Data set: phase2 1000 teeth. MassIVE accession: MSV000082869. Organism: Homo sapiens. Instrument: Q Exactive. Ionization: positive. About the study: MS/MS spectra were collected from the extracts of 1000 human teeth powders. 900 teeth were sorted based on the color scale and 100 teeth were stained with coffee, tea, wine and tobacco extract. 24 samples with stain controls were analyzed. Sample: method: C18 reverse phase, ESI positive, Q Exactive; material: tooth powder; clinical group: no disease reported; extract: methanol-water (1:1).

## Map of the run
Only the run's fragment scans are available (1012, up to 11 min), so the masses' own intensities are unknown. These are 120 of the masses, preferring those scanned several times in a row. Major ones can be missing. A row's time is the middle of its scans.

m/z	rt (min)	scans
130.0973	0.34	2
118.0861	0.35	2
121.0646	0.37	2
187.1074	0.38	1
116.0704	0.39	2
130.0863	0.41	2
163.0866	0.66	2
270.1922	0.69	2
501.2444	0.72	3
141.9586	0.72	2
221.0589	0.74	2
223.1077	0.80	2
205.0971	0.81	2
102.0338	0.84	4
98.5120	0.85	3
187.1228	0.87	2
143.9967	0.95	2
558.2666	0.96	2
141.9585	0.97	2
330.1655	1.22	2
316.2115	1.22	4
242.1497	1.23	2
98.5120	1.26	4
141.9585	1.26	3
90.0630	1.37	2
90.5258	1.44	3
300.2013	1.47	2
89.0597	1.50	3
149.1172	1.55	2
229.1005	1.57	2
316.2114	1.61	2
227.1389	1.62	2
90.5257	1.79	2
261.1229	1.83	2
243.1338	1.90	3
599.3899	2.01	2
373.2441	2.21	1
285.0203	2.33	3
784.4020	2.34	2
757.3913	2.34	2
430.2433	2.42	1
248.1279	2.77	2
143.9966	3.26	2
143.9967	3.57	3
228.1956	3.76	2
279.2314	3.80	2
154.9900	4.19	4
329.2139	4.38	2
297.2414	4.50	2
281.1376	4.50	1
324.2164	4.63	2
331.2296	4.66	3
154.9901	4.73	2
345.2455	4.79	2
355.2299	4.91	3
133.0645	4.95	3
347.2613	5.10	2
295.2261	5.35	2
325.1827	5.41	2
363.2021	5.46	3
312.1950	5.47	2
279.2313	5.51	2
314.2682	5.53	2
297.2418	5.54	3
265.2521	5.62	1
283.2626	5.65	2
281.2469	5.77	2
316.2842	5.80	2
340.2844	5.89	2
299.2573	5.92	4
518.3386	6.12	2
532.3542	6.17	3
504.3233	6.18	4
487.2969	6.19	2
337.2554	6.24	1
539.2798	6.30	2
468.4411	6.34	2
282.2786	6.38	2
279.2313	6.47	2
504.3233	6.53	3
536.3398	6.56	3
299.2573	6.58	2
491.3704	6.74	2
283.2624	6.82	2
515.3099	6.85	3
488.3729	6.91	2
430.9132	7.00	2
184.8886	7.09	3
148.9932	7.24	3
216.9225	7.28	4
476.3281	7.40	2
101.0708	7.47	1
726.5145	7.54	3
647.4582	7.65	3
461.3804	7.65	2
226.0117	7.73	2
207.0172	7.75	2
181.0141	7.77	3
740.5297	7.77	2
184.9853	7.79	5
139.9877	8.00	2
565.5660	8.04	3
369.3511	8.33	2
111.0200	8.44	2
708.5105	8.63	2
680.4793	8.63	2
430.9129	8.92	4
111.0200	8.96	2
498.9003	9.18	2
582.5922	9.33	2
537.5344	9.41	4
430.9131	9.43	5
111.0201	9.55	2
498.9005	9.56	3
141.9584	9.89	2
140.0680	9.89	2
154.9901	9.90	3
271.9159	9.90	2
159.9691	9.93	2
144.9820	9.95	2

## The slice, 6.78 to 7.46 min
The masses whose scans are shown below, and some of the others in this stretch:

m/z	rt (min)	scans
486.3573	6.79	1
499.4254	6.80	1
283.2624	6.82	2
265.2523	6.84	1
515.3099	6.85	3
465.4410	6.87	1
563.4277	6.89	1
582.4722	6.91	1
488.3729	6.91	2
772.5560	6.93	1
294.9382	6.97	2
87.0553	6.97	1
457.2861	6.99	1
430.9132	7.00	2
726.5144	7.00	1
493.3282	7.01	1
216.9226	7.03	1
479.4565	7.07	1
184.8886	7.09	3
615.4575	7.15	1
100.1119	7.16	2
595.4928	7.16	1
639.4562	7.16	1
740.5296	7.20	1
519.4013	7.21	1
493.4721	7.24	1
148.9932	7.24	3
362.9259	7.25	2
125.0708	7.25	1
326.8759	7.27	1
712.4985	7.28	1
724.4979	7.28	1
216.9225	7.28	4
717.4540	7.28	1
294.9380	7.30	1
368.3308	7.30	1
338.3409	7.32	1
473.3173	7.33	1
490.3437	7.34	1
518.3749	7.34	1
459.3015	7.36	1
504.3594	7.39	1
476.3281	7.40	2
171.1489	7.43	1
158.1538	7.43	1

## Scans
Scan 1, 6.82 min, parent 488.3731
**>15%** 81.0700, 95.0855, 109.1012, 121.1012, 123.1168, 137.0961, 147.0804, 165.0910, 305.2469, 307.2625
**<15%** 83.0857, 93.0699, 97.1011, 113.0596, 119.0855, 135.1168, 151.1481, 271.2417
The ion is C30H50NO4+. (p = 1.00).
Peak assignments:
  307.2625 C20H35O2+ (loss of C10H15NO2)
  305.2469 C20H33O2+ (loss of C10H17NO2)
  271.2417 C20H31+
  165.0910 C10H13O2+
  151.1481 C11H19+
  147.0804 C10H11O+
  137.0961 C9H13O+
  135.1168 C10H15+
  123.1168 C9H15+
  121.1012 C9H13+
  119.0855 C9H11+
  113.0596 C6H9O2+
  109.1012 C8H13+
  97.1011 C7H13+
  95.0855 C7H11+
  93.0699 C7H9+
  83.0857 C6H11+
  81.0700 C6H9+

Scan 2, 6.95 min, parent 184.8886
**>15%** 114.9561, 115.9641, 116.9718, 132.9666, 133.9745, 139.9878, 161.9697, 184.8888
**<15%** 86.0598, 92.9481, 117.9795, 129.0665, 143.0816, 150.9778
Reads as inorganic or metal-containing ion. (p = 0.80)

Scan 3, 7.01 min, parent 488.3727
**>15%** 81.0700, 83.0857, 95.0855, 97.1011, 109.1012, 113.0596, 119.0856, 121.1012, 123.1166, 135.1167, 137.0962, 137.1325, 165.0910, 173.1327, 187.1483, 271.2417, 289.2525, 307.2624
The ion is C30H50NO4+. (p = 1.00).
Peak assignments:
  307.2624 C20H35O2+ (loss of C10H15NO2)
  289.2525 C20H33O+ (loss of C10H17NO3)
  271.2417 C20H31+
  187.1483 C14H19+
  173.1327 C13H17+
  165.0910 C10H13O2+
  137.1325 C10H17+
  137.0962 C9H13O+
  135.1167 C10H15+
  123.1166 C9H15+
  121.1012 C9H13+
  119.0856 C9H11+
  113.0596 C6H9O2+
  109.1012 C8H13+
  97.1011 C7H13+
  95.0855 C7H11+
  83.0857 C6H11+
  81.0700 C6H9+

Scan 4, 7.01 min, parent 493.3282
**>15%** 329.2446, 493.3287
C30H46NaO4+; most likely C30H46O4 as [M+Na]+. No structure assigned. Another ion of the same compound would help confirm this. (p = 0.77).
Peak assignments:
  493.3287 C30H46NaO4+ (precursor)
  329.2446 C20H34NaO2+ (loss of C10H12O2)

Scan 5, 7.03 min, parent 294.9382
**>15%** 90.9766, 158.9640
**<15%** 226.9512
Reads as salt cluster ion. (p = 0.80)

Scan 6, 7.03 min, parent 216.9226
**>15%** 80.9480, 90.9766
Reads as salt cluster ion (C2H2O4ClNa4+). (p = 0.97)

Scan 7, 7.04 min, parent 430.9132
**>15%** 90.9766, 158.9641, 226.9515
Reads as salt cluster ion. (p = 0.84)

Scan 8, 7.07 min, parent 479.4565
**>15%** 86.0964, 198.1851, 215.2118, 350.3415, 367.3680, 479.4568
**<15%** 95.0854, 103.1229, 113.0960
C30H59N2O2+; most likely C30H58N2O2 as [M+H]+. No structure assigned. (p = 0.99).
Peak assignments:
  479.4568 C30H59N2O2+ (precursor)
  367.3680 C23H47N2O+ (loss of C7H12O)
  350.3415 C23H44NO+ (loss of C7H15NO)
  215.2118 C12H27N2O+
  198.1851 C12H24NO+
  113.0960 C7H13O+
  103.1229 C5H15N2+
  86.0964 C5H12N+

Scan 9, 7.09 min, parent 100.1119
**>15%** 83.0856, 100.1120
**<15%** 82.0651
The ion is C6H14N+. (p = 1.00).
Peak assignments:
  100.1120 C6H14N+ (precursor)
  83.0856 C6H11+ (loss of NH3)

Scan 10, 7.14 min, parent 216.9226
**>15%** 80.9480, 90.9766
Reads as salt cluster ion (C2H2O4ClNa4+). (p = 0.97)

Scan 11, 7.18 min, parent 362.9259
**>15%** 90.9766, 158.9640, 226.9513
Reads as salt cluster ion. (p = 0.80)

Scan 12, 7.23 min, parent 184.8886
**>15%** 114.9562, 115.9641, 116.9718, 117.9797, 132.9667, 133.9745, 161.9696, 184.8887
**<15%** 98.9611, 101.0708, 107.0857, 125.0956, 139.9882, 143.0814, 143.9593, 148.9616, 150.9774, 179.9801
Reads as inorganic or metal-containing ion. (p = 0.80)

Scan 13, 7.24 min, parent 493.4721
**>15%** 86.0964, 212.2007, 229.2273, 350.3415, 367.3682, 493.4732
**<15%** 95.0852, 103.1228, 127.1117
Precursor ion composition C31H61N2O2+; no structure assigned.
Peak assignments:
  493.4732 C31H61N2O2+ (precursor)
  367.3682 C23H47N2O+ (loss of C8H14O)
  350.3415 C23H44NO+ (loss of C8H17NO)
  229.2273 C13H29N2O+
  212.2007 C13H26NO+
  127.1117 C8H15O+
  103.1228 C5H15N2+
  86.0964 C5H12N+

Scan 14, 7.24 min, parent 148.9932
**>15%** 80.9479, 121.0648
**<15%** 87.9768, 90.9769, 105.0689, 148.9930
Reads as inorganic or metal-containing ion. (p = 0.80)

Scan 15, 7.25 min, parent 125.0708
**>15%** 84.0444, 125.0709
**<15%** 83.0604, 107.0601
The ion is C6H9N2O+. (p = 1.00).
Peak assignments:
  125.0709 C6H9N2O+ (precursor)
  107.0601 C6H7N2+ (loss of H2O)
  84.0444 C4H6NO+ (loss of C2H3N)
  83.0604 C4H7N2+ (loss of C2H2O)

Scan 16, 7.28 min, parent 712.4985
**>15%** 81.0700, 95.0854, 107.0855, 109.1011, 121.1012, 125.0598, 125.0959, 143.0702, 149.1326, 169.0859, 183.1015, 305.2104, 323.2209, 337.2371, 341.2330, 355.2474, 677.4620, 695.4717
C39H70NO10+; most likely C39H66O10 as [M+NH4]+. No structure assigned. (p = 0.95).
Peak assignments:
  695.4717 C39H67O10+ (loss of NH3)
  677.4620 C39H65O9+ (loss of H2O + NH3)
  355.2474 C20H35O5+
  341.2330 C19H33O5+
  337.2371 C20H33O4+
  323.2209 C19H31O4+
  305.2104 C19H29O3+
  183.1015 C10H15O3+
  169.0859 C9H13O3+
  149.1326 C11H17+
  143.0702 C7H11O3+
  125.0959 C8H13O+
  125.0598 C7H9O2+
  121.1012 C9H13+
  109.1011 C8H13+
  107.0855 C8H11+
  95.0854 C7H11+
  81.0700 C6H9+

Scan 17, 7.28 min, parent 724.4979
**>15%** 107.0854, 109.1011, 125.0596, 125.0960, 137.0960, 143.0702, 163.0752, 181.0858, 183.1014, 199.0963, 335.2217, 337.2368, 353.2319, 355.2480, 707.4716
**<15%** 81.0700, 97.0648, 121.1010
The ion is C40H70NO10+. (p = 0.99).
Peak assignments:
  707.4716 C40H67O10+ (loss of NH3)
  355.2480 C20H35O5+
  353.2319 C20H33O5+
  337.2368 C20H33O4+
  335.2217 C20H31O4+
  199.0963 C10H15O4+
  183.1014 C10H15O3+
  181.0858 C10H13O3+
  163.0752 C10H11O2+
  143.0702 C7H11O3+
  137.0960 C9H13O+
  125.0960 C8H13O+
  125.0596 C7H9O2+
  121.1010 C9H13+
  109.1011 C8H13+
  107.0854 C8H11+
  97.0648 C6H9O+
  81.0700 C6H9+

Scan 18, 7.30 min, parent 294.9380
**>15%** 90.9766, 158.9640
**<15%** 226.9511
Reads as salt cluster ion. (p = 0.80)

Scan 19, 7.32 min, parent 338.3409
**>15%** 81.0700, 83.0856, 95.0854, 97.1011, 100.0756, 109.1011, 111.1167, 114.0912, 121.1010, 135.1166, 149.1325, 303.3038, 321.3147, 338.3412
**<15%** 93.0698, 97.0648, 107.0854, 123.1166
C22H44NO+; most likely C22H43NO as [M+H]+. No structure assigned. (p = 0.96).
Peak assignments:
  338.3412 C22H44NO+ (precursor)
  321.3147 C22H41O+ (loss of NH3)
  303.3038 C22H39+ (loss of H2O + NH3)
  149.1325 C11H17+
  135.1166 C10H15+
  123.1166 C9H15+
  121.1010 C9H13+
  114.0912 C6H12NO+
  111.1167 C8H15+
  109.1011 C8H13+
  107.0854 C8H11+
  100.0756 C5H10NO+
  97.1011 C7H13+
  97.0648 C6H9O+
  95.0854 C7H11+
  93.0698 C7H9+
  83.0856 C6H11+
  81.0700 C6H9+

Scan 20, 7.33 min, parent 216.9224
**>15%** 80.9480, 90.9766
Reads as salt cluster ion (C2H2O4ClNa4+). (p = 0.97)

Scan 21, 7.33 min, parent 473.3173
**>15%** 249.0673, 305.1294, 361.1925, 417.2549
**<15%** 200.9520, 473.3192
C29H46O3P+; most likely C29H45O3P as [M+H]+. No structure assigned. (p = 0.92). Likely class: Benzene and substituted derivatives.
Ranked candidates for C29H45O3P [M+H]+:
  CC(C)(C)c1ccc(OP(C)(=O)Oc2ccc(C(C)(C)C)cc2C(C)(C)C)c(C(C)(C)C)c1, p=0.25
  bis(2,4-ditert-butylphenyl) methyl phosphite, COP(Oc1ccc(C(C)(C)C)cc1C(C)(C)C)Oc1ccc(C(C)(C)C)cc1C(C)(C)C, p=0.14
  Cc1cc(C(C)(C)C)c(OP(O)Oc2ccc(C(C)(C)C)cc2C(C)(C)C)c(C(C)(C)C)c1, p=0.11
  none of these, p=0.50
Peak assignments:
  473.3192 C29H46O3P+ (precursor)
  417.2549 C25H38O3P+ (loss of C4H8)
  361.1925 C21H30O3P+ (loss of C8H16)
  305.1294 C17H22O3P+ (loss of C12H24)
  249.0673 C13H14O3P+

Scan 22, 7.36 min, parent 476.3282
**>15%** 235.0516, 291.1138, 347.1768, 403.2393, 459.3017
[M+NH4]+ of C28H43O3P; best candidate, uncertain: bis(2,4-ditert-butylphenyl) hydrogen phosphite, CC(C)(C)c1ccc(OP(O)Oc2ccc(C(C)(C)C)cc2C(C)(C)C)c(C(C)(C)C)c1. (p = 0.57). Likely class: Benzene and substituted derivatives.
Ranked candidates for C28H43O3P [M+NH4]+:
  bis(2,4-ditert-butylphenyl) hydrogen phosphite, CC(C)(C)c1ccc(OP(O)Oc2ccc(C(C)(C)C)cc2C(C)(C)C)c(C(C)(C)C)c1, p=0.57
  none of these, p=0.43
Peak assignments:
  459.3017 C28H44O3P+ (loss of NH3)
  403.2393 C24H36O3P+ (loss of C4H11N)
  347.1768 C20H28O3P+ (loss of C8H19N)
  291.1138 C16H20O3P+ (loss of C12H27N)
  235.0516 C12H12O3P+

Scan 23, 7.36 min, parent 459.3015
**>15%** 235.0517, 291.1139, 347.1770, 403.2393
Elutes with scan 22, and together they fit one molecule, C28H43O3P, as [M+NH4]+ there and [M+H]+ here. So this ion is probably C28H44O3P+.
Ranked candidates for C28H43O3P [M+H]+:
  bis(2,4-ditert-butylphenyl) hydrogen phosphite, CC(C)(C)c1ccc(OP(O)Oc2ccc(C(C)(C)C)cc2C(C)(C)C)c(C(C)(C)C)c1, p=0.49
  bis(3,5-ditert-butylphenyl) hydrogen phosphite, CC(C)(C)c1cc(OP(O)Oc2cc(C(C)(C)C)cc(C(C)(C)C)c2)cc(C(C)(C)C)c1, p=0.03
  bis(3,4-ditert-butylphenyl) hydrogen phosphite, CC(C)(C)c1ccc(OP(O)Oc2ccc(C(C)(C)C)c(C(C)(C)C)c2)cc1C(C)(C)C, p=0.03
  none of these, p=0.45
Peak assignments:
  403.2393 C24H36O3P+ (loss of C4H8)
  347.1770 C20H28O3P+ (loss of C8H16)
  291.1139 C16H20O3P+ (loss of C12H24)
  235.0517 C12H12O3P+

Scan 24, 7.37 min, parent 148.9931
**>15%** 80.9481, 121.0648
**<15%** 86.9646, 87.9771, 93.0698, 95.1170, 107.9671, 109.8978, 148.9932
Reads as inorganic or metal-containing ion. (p = 0.80)

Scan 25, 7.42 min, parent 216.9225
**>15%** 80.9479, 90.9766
Reads as salt cluster ion (C2H2O4ClNa4+). (p = 0.97)

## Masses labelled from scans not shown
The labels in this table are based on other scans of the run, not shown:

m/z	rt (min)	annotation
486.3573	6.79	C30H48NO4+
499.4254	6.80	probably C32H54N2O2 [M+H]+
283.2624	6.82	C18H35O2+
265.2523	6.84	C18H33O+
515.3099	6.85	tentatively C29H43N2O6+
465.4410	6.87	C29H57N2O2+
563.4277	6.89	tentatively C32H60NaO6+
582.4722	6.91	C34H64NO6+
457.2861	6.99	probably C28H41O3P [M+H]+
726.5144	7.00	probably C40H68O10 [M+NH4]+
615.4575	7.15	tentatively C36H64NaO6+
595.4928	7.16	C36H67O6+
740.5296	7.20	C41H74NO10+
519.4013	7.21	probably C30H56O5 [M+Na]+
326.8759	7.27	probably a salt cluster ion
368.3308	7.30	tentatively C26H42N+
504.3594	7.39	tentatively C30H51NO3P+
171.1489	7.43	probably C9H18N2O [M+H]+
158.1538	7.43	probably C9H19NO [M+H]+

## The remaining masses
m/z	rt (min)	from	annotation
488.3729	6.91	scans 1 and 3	C30H50NO4+
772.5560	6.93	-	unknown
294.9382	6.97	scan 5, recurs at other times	probably a salt cluster ion (perhaps background, or a peak's tail)
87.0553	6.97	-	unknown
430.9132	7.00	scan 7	probably a salt cluster ion
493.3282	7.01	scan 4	probably C30H46O4 [M+Na]+
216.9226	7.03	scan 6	probably a salt cluster ion
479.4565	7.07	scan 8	probably C30H58N2O2 [M+H]+
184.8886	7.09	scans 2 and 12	probably an inorganic or metal-containing ion
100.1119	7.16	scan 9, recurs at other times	C6H14N+ (perhaps background, or a peak's tail)
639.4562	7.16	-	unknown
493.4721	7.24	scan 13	C31H61N2O2+
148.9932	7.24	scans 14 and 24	probably an inorganic or metal-containing ion
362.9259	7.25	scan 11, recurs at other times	probably a salt cluster ion (perhaps background, or a peak's tail)
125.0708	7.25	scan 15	C6H9N2O+
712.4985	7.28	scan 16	probably C39H66O10 [M+NH4]+
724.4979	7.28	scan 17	C40H70NO10+
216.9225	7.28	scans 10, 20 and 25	probably a salt cluster ion
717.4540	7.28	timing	probably [M+Na]+ of the molecule that gives 712.4985 (C39H66O10)
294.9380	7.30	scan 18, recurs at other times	probably a salt cluster ion (perhaps background, or a peak's tail)
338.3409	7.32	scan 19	probably C22H43NO [M+H]+
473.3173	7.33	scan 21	probably C29H45O3P [M+H]+
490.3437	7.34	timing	probably [M+NH4]+ of the molecule that gives 473.3173 (C29H45O3P)
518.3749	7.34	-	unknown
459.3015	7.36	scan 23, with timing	probably [M+H]+ of the molecule that gives 476.3281 (C28H43O3P), usually a lab contaminant
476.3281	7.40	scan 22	tentatively bis(2,4-ditert-butylphenyl) hydrogen phosphite, C28H43O3P [M+NH4]+, usually a lab contaminant

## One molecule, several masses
- At 7.28 min, 2 masses probably come from one molecule, C39H66O10: 712.4985 [M+NH4]+ and 717.4540 [M+Na]+.
- At 7.33 min, 2 masses probably come from one molecule, C29H45O3P: 473.3173 [M+H]+ and 490.3437 [M+NH4]+.
- At 7.40 min, 2 masses probably come from one molecule, tentatively bis(2,4-ditert-butylphenyl) hydrogen phosphite (C28H43O3P), usually a lab contaminant: 476.3281 [M+NH4]+ and 459.3015 [M+H]+.